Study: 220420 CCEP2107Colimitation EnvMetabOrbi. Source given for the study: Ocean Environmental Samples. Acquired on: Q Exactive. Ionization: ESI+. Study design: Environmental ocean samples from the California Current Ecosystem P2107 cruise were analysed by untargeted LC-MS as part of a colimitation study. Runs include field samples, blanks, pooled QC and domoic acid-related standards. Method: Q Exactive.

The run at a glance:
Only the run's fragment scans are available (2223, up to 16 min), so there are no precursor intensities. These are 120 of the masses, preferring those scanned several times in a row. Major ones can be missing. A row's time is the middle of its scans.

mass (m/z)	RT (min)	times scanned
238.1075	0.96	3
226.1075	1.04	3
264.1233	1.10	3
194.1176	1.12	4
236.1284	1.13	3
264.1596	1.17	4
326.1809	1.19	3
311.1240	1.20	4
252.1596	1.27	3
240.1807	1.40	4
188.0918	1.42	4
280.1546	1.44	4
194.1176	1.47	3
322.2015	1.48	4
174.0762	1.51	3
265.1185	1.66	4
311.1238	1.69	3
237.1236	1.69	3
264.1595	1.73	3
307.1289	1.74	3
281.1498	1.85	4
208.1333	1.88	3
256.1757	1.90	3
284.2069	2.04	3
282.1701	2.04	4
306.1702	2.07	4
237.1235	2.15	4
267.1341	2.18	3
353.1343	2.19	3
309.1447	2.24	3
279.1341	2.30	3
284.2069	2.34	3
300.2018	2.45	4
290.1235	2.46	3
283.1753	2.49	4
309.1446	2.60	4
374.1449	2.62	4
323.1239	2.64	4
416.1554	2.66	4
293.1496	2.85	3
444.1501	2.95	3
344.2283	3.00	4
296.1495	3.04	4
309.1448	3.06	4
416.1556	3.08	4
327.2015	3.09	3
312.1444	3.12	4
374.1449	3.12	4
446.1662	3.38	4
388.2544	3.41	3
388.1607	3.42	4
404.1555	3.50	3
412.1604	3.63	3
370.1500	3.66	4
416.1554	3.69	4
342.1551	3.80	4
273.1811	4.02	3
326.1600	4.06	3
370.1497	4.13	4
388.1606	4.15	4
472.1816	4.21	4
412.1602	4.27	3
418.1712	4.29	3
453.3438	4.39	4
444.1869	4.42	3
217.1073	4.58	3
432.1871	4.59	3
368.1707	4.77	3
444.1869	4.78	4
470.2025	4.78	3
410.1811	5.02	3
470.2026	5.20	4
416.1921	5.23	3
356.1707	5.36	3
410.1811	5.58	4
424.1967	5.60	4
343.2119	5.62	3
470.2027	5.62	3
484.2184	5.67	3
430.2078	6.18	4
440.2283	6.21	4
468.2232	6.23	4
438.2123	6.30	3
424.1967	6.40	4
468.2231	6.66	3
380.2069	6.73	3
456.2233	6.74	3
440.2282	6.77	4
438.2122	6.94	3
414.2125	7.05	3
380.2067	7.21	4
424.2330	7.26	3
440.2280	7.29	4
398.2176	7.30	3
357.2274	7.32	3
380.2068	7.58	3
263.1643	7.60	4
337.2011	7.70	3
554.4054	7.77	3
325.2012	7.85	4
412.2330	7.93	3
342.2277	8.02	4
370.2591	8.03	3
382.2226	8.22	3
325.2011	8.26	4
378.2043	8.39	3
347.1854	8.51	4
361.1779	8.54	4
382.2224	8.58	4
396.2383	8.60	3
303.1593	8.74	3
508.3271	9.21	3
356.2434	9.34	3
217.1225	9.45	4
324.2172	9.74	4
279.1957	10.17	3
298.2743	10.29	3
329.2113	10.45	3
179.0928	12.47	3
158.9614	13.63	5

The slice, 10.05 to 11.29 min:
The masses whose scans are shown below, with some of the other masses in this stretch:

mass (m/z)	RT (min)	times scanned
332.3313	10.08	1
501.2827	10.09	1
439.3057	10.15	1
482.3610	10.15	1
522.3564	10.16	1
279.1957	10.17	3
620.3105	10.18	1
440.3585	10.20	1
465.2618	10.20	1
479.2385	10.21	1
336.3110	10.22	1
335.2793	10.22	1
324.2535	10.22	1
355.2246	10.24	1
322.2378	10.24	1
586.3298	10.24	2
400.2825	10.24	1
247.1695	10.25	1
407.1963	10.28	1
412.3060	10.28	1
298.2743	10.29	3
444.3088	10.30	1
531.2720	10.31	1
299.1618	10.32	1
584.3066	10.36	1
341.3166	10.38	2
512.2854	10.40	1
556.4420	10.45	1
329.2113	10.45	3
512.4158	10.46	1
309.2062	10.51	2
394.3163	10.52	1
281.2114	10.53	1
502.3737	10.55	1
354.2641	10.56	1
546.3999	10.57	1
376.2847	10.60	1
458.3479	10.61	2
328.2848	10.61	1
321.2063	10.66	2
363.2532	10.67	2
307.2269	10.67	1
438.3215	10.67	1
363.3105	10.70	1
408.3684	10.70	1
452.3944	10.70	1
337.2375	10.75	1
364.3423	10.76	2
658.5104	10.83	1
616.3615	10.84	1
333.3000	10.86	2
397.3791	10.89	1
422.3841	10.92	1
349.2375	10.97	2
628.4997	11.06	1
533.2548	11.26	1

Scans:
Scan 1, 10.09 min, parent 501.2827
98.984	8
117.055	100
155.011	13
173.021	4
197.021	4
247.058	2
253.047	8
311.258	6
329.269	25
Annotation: A weak lead: LPG 16:0;O, C22H45O10P, [M+H]+. (p = 0.63).
Assigned peaks: m/z 329.269 C19H37O4+ | m/z 311.258 C19H35O3+ | m/z 253.047 C8H14O7P+ | m/z 197.021 C5H10O6P+ | m/z 173.021 C3H10O6P+ | m/z 155.011 C3H8O5P+ | m/z 117.055 C5H9O3+ | m/z 98.984 H4O4P+

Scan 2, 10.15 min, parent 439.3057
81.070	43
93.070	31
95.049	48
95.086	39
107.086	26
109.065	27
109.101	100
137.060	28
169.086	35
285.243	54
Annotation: C25H43O6+; most likely C25H42O6 as [M+H]+. No structure assigned. This scan alone may not settle the call. (p = 0.89).
Assigned peaks: m/z 285.243 C17H33O3+ | m/z 169.086 C9H13O3+ | m/z 137.060 C8H9O2+ | m/z 109.101 C8H13+ | m/z 109.065 C7H9O+ | m/z 107.086 C8H11+ | m/z 95.086 C7H11+ | m/z 95.049 C6H7O+ | m/z 93.070 C7H9+ | m/z 81.070 C6H9+

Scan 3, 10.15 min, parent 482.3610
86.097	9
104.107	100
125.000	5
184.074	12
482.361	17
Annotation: Probably LPC O-16:0, C24H52NO6P, as [M+H]+. (p = 0.84).
Assigned peaks: m/z 482.361 C24H53NO6P+ (precursor) | m/z 184.074 C5H15NO4P+ | m/z 125.000 C2H6O4P+ | m/z 104.107 C5H14NO+ | m/z 86.097 C5H12N+

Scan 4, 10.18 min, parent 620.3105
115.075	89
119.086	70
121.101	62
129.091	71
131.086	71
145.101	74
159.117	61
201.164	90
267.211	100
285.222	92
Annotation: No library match. No formula scored well. Low-mass fragments fit 159.117 C12H15+, 145.101 C11H13+, 131.086 C10H11+, 129.091 C7H13O2+, 121.101 C9H13+, 119.086 C9H11+, 115.075 C6H11O2+.

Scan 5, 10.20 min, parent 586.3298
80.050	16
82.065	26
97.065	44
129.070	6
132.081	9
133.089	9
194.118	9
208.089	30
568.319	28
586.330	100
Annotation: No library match. Tentative formulas, best first: C33H49NO6P+ 0.88. Assuming C33H49NO6P+: peaks explained: 568.319 C33H47NO5P+, 194.118 C11H16NO2+, 132.081 C9H10N+, 129.070 C10H9+, 97.065 C6H9O+, 82.065 C5H8N+, 80.050 C5H6N+. Precursor loses H2O to 568.319.

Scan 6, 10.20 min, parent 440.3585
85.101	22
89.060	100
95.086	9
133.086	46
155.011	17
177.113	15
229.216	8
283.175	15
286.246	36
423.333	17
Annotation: Ion formula probably C22H50NO7+. (p = 0.57).
Assigned peaks: m/z 423.333 C22H47O7+ (loss of NH3) | m/z 283.175 C12H27O7+ | m/z 229.216 C14H29O2+ | m/z 177.113 C8H17O4+ | m/z 133.086 C6H13O3+ | m/z 95.086 C7H11+ | m/z 89.060 C4H9O2+ | m/z 85.101 C6H13+
Ranked candidates for C22H46O7 [M+NH4]+: CCCCCCCCCCOCCOCCOCCOCCOCCOCCO, p=38% | not listed, p=62%

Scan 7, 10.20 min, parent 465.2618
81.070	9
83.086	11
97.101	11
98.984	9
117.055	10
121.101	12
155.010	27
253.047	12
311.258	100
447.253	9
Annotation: Ion formula probably C22H42O8P+. (p = 0.81).
Assigned peaks: m/z 311.258 C19H35O3+ | m/z 253.047 C8H14O7P+ | m/z 155.010 C3H8O5P+ | m/z 121.101 C9H13+ | m/z 117.055 C5H9O3+ | m/z 98.984 H4O4P+ | m/z 97.101 C7H13+ | m/z 83.086 C6H11+ | m/z 81.070 C6H9+

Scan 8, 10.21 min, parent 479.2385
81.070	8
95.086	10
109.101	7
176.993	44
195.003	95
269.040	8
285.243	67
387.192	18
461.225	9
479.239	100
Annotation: C20H41NaO9P+; most likely C20H41O9P as [M+Na]+. No structure assigned. (p = 0.98).
Assigned peaks: m/z 479.239 C20H41NaO9P+ (precursor) | m/z 387.192 C17H33NaO6P+ (loss of C3H8O3) | m/z 285.243 C17H33O3+ | m/z 269.040 C6H15NaO8P+ | m/z 195.003 C3H9NaO6P+ | m/z 176.993 C3H7NaO5P+ | m/z 109.101 C8H13+ | m/z 95.086 C7H11+ | m/z 81.070 C6H9+

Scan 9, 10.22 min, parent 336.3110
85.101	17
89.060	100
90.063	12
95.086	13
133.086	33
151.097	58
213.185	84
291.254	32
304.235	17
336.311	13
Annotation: Likely Triethylene Glycol Monododecyl Ether, CCCCCCCCCCCCOCCOCCOCCO or a close isomer (C18H38O4, [M+NH4]+). (p = 0.86).
Assigned peaks: m/z 336.311 C18H42NO4+ (precursor) | m/z 291.254 C16H35O4+ (loss of C2H7N) | m/z 151.097 C6H15O4+ | m/z 95.086 C7H11+ | m/z 85.101 C6H13+
Ranked candidates for C18H38O4 [M+NH4]+: Triethylene Glycol Monododecyl Ether, CCCCCCCCCCCCOCCOCCOCCO, p=43% | not listed, p=57%

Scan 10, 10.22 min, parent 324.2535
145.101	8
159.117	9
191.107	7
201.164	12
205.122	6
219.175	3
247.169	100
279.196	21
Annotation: C19H34NO3+; most likely C19H30O3 as [M+NH4]+. No structure assigned. (p = 0.88).
Assigned peaks: m/z 279.196 C17H27O3+ (loss of C2H7N) | m/z 247.169 C16H23O2+ | m/z 159.117 C12H15+ | m/z 145.101 C11H13+

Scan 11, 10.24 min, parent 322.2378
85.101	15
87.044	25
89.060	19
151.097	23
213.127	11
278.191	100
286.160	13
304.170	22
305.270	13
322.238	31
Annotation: C19H32NO3+; most likely C19H28O3 as [M+NH4]+. No structure assigned.

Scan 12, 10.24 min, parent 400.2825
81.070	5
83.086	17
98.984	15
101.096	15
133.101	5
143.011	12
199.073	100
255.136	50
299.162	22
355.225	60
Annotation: Ion formula probably C18H43NO6P+. (p = 0.53).
Assigned peaks: m/z 355.225 C16H36O6P+ (loss of C2H7N) | m/z 299.162 C12H28O6P+ | m/z 255.136 C10H24O5P+ | m/z 199.073 C6H16O5P+ | m/z 143.011 C2H8O5P+ | m/z 133.101 C10H13+ | m/z 101.096 C6H13O+ | m/z 98.984 H4O4P+ | m/z 83.086 C6H11+ | m/z 81.070 C6H9+

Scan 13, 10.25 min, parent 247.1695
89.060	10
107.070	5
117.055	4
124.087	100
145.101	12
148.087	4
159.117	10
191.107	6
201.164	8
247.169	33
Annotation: Composition C16H23O2+; not identified further.

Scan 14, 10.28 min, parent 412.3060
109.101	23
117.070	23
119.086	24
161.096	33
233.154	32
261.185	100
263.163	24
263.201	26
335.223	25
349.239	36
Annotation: Ion formula probably C23H42NO5+. (p = 0.53).
Assigned peaks: m/z 335.223 C20H31O4+ | m/z 263.201 C17H27O2+ | m/z 161.096 C11H13O+ | m/z 119.086 C9H11+ | m/z 117.070 C9H9+ | m/z 109.101 C8H13+

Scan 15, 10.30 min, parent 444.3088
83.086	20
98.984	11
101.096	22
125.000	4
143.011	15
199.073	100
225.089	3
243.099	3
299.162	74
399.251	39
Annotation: C20H47NO7P+; most likely C20H43O7P as [M+NH4]+. No structure assigned. (p = 0.85).
Assigned peaks: m/z 399.251 C18H40O7P+ (loss of C2H7N) | m/z 299.162 C12H28O6P+ | m/z 199.073 C6H16O5P+ | m/z 143.011 C2H8O5P+ | m/z 125.000 C2H6O4P+ | m/z 101.096 C6H13O+ | m/z 98.984 H4O4P+ | m/z 83.086 C6H11+
Ranked candidates for C20H43O7P [M+NH4]+: CCCCCCOCCOP(=O)(OCCOCCCC)OCCOCCCC (in silico), p=10% | not listed, p=90%

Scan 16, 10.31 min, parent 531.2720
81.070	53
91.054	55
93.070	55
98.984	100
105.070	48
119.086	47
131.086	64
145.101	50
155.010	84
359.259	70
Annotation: A weak lead: LPG 20:5, C26H43O9P, [M+H]+. (p = 0.59).
Assigned peaks: m/z 359.259 C23H35O3+ | m/z 155.010 C3H8O5P+ | m/z 145.101 C11H13+ | m/z 131.086 C10H11+ | m/z 119.086 C9H11+ | m/z 105.070 C8H9+ | m/z 98.984 H4O4P+ | m/z 93.070 C7H9+ | m/z 91.054 C7H7+ | m/z 81.070 C6H9+

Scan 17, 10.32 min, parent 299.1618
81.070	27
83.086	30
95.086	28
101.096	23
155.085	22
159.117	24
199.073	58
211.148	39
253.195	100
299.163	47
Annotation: Composition C17H24NaO3+; not identified further. This ion alone may not settle the call. (p = 0.93).
Assigned peaks: m/z 299.163 C17H24NaO3+ (precursor) | m/z 211.148 C16H19+ | m/z 199.073 C11H12NaO2+ | m/z 159.117 C12H15+ | m/z 155.085 C12H11+ | m/z 101.096 C6H13O+ | m/z 95.086 C7H11+ | m/z 83.086 C6H11+ | m/z 81.070 C6H9+

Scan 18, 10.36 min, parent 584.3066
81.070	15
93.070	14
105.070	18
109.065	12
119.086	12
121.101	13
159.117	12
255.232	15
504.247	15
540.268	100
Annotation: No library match. No formula scored well. Low-mass fragments fit 159.117 C12H15+, 121.101 C9H13+, 119.086 C9H11+, 109.065 C7H9O+, 105.070 C8H9+, 93.070 C7H9+, 81.070 C6H9+.

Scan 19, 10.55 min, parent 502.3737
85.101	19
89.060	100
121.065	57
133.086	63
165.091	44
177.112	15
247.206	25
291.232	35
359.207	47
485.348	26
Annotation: C27H52NO7+; most likely C27H48O7 as [M+NH4]+. No structure assigned. (p = 1.00).
Assigned peaks: m/z 485.348 C27H49O7+ (loss of NH3) | m/z 359.207 C18H31O7+ | m/z 247.206 C17H27O+ | m/z 165.091 C10H13O2+ | m/z 121.065 C8H9O+ | m/z 85.101 C6H13+
Ranked candidates for C27H48O7 [M+NH4]+: CCCCCCC(C)(C)c1ccc(OCCOCCOCCOCCOCCOCCO)cc1, p=21% | CCCCCCCCCc1ccc(OCCOCCOCCOCCOCCOCCO)cc1, p=14% | not listed, p=65%

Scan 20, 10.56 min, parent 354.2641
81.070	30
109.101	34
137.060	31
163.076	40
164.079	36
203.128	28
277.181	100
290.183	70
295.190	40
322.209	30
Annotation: C20H36NO4+; most likely C20H32O4 as [M+NH4]+. No structure assigned. (p = 0.80).
Assigned peaks: m/z 295.190 C17H27O4+ (loss of C3H9N) | m/z 277.181 C17H25O3+ | m/z 203.128 C10H19O4+ | m/z 163.076 C10H11O2+ | m/z 137.060 C8H9O2+ | m/z 109.101 C8H13+ | m/z 81.070 C6H9+

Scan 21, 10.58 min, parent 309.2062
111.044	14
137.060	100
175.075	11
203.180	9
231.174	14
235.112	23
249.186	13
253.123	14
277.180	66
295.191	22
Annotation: C18H29O4+; most likely C18H28O4 as [M+H]+. No structure assigned. (p = 0.79).
Assigned peaks: m/z 295.191 C17H27O4+ (loss of CH2) | m/z 277.180 C17H25O3+ (loss of CH4O) | m/z 249.186 C16H25O2+ (loss of C2H4O2) | m/z 231.174 C16H23O+ (loss of C2H6O3) | m/z 203.180 C15H23+ | m/z 137.060 C8H9O2+ | m/z 111.044 C6H7O2+

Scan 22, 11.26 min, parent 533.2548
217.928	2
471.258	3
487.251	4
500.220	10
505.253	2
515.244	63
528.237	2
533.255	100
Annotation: C33H33N4O3+; most likely C33H32N4O3 as [M+H]+. No structure assigned. (p = 0.80).
Assigned peaks: m/z 533.255 C33H33N4O3+ (precursor) | m/z 515.244 C33H31N4O2+ (loss of H2O) | m/z 500.220 C32H28N4O2+•

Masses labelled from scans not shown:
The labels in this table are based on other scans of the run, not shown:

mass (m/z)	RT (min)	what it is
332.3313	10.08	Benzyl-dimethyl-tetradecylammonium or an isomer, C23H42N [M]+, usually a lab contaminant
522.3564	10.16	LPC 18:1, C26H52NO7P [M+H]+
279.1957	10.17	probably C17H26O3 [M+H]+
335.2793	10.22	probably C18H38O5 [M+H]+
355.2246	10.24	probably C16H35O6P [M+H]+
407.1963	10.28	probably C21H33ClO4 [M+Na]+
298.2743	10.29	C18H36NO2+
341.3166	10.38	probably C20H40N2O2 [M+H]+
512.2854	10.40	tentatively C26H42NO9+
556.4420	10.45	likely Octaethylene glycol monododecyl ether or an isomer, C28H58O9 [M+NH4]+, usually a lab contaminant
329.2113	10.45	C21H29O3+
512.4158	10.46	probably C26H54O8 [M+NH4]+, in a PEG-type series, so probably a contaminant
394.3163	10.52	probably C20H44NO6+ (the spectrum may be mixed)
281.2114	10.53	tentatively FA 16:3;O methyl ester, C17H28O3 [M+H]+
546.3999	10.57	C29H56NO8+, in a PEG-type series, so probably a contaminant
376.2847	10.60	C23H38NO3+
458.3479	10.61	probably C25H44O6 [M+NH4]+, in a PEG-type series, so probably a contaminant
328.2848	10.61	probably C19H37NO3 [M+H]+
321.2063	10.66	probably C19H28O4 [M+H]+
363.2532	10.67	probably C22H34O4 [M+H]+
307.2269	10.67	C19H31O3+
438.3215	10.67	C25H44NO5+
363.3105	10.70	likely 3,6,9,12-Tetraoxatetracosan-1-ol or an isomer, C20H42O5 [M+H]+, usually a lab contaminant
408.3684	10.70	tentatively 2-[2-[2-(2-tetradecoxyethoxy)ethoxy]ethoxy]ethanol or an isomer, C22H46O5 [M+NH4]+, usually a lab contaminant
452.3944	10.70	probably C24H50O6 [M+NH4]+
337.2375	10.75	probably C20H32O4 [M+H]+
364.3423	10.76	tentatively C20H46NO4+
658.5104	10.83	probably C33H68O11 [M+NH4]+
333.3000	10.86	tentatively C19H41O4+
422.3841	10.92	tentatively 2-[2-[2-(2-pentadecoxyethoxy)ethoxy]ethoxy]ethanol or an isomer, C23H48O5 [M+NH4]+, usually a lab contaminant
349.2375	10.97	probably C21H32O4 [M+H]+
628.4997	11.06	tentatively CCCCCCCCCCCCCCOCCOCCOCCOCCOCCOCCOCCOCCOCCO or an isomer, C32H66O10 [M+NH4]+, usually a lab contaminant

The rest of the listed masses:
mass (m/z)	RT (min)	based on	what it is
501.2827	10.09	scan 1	tentatively LPG 16:0;O, C22H45O10P [M+H]+
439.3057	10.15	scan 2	probably C25H42O6 [M+H]+
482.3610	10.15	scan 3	likely LPC O-16:0, C24H52NO6P [M+H]+
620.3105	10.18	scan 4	unknown
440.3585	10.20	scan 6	tentatively C22H50NO7+
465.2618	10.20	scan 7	tentatively C22H42O8P+
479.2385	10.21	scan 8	probably C20H41O9P [M+Na]+
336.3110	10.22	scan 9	likely Triethylene Glycol Monododecyl Ether or an isomer, C18H38O4 [M+NH4]+, usually a lab contaminant
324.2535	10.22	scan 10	probably C19H30O3 [M+NH4]+
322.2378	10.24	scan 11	probably C19H28O3 [M+NH4]+
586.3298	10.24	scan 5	unknown
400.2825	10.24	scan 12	tentatively C18H43NO6P+
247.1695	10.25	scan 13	probably C16H23O2+
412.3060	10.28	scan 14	tentatively C23H42NO5+
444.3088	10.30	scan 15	probably C20H43O7P [M+NH4]+
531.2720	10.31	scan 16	tentatively LPG 20:5, C26H43O9P [M+H]+
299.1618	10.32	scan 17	probably C17H24NaO3+
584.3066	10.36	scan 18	unknown
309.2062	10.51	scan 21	probably C18H28O4 [M+H]+
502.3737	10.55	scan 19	probably C27H48O7 [M+NH4]+, in a PEG-type series, so probably a contaminant
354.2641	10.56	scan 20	probably C20H32O4 [M+NH4]+
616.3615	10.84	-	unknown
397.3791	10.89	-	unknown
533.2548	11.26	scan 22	probably C33H32N4O3 [M+H]+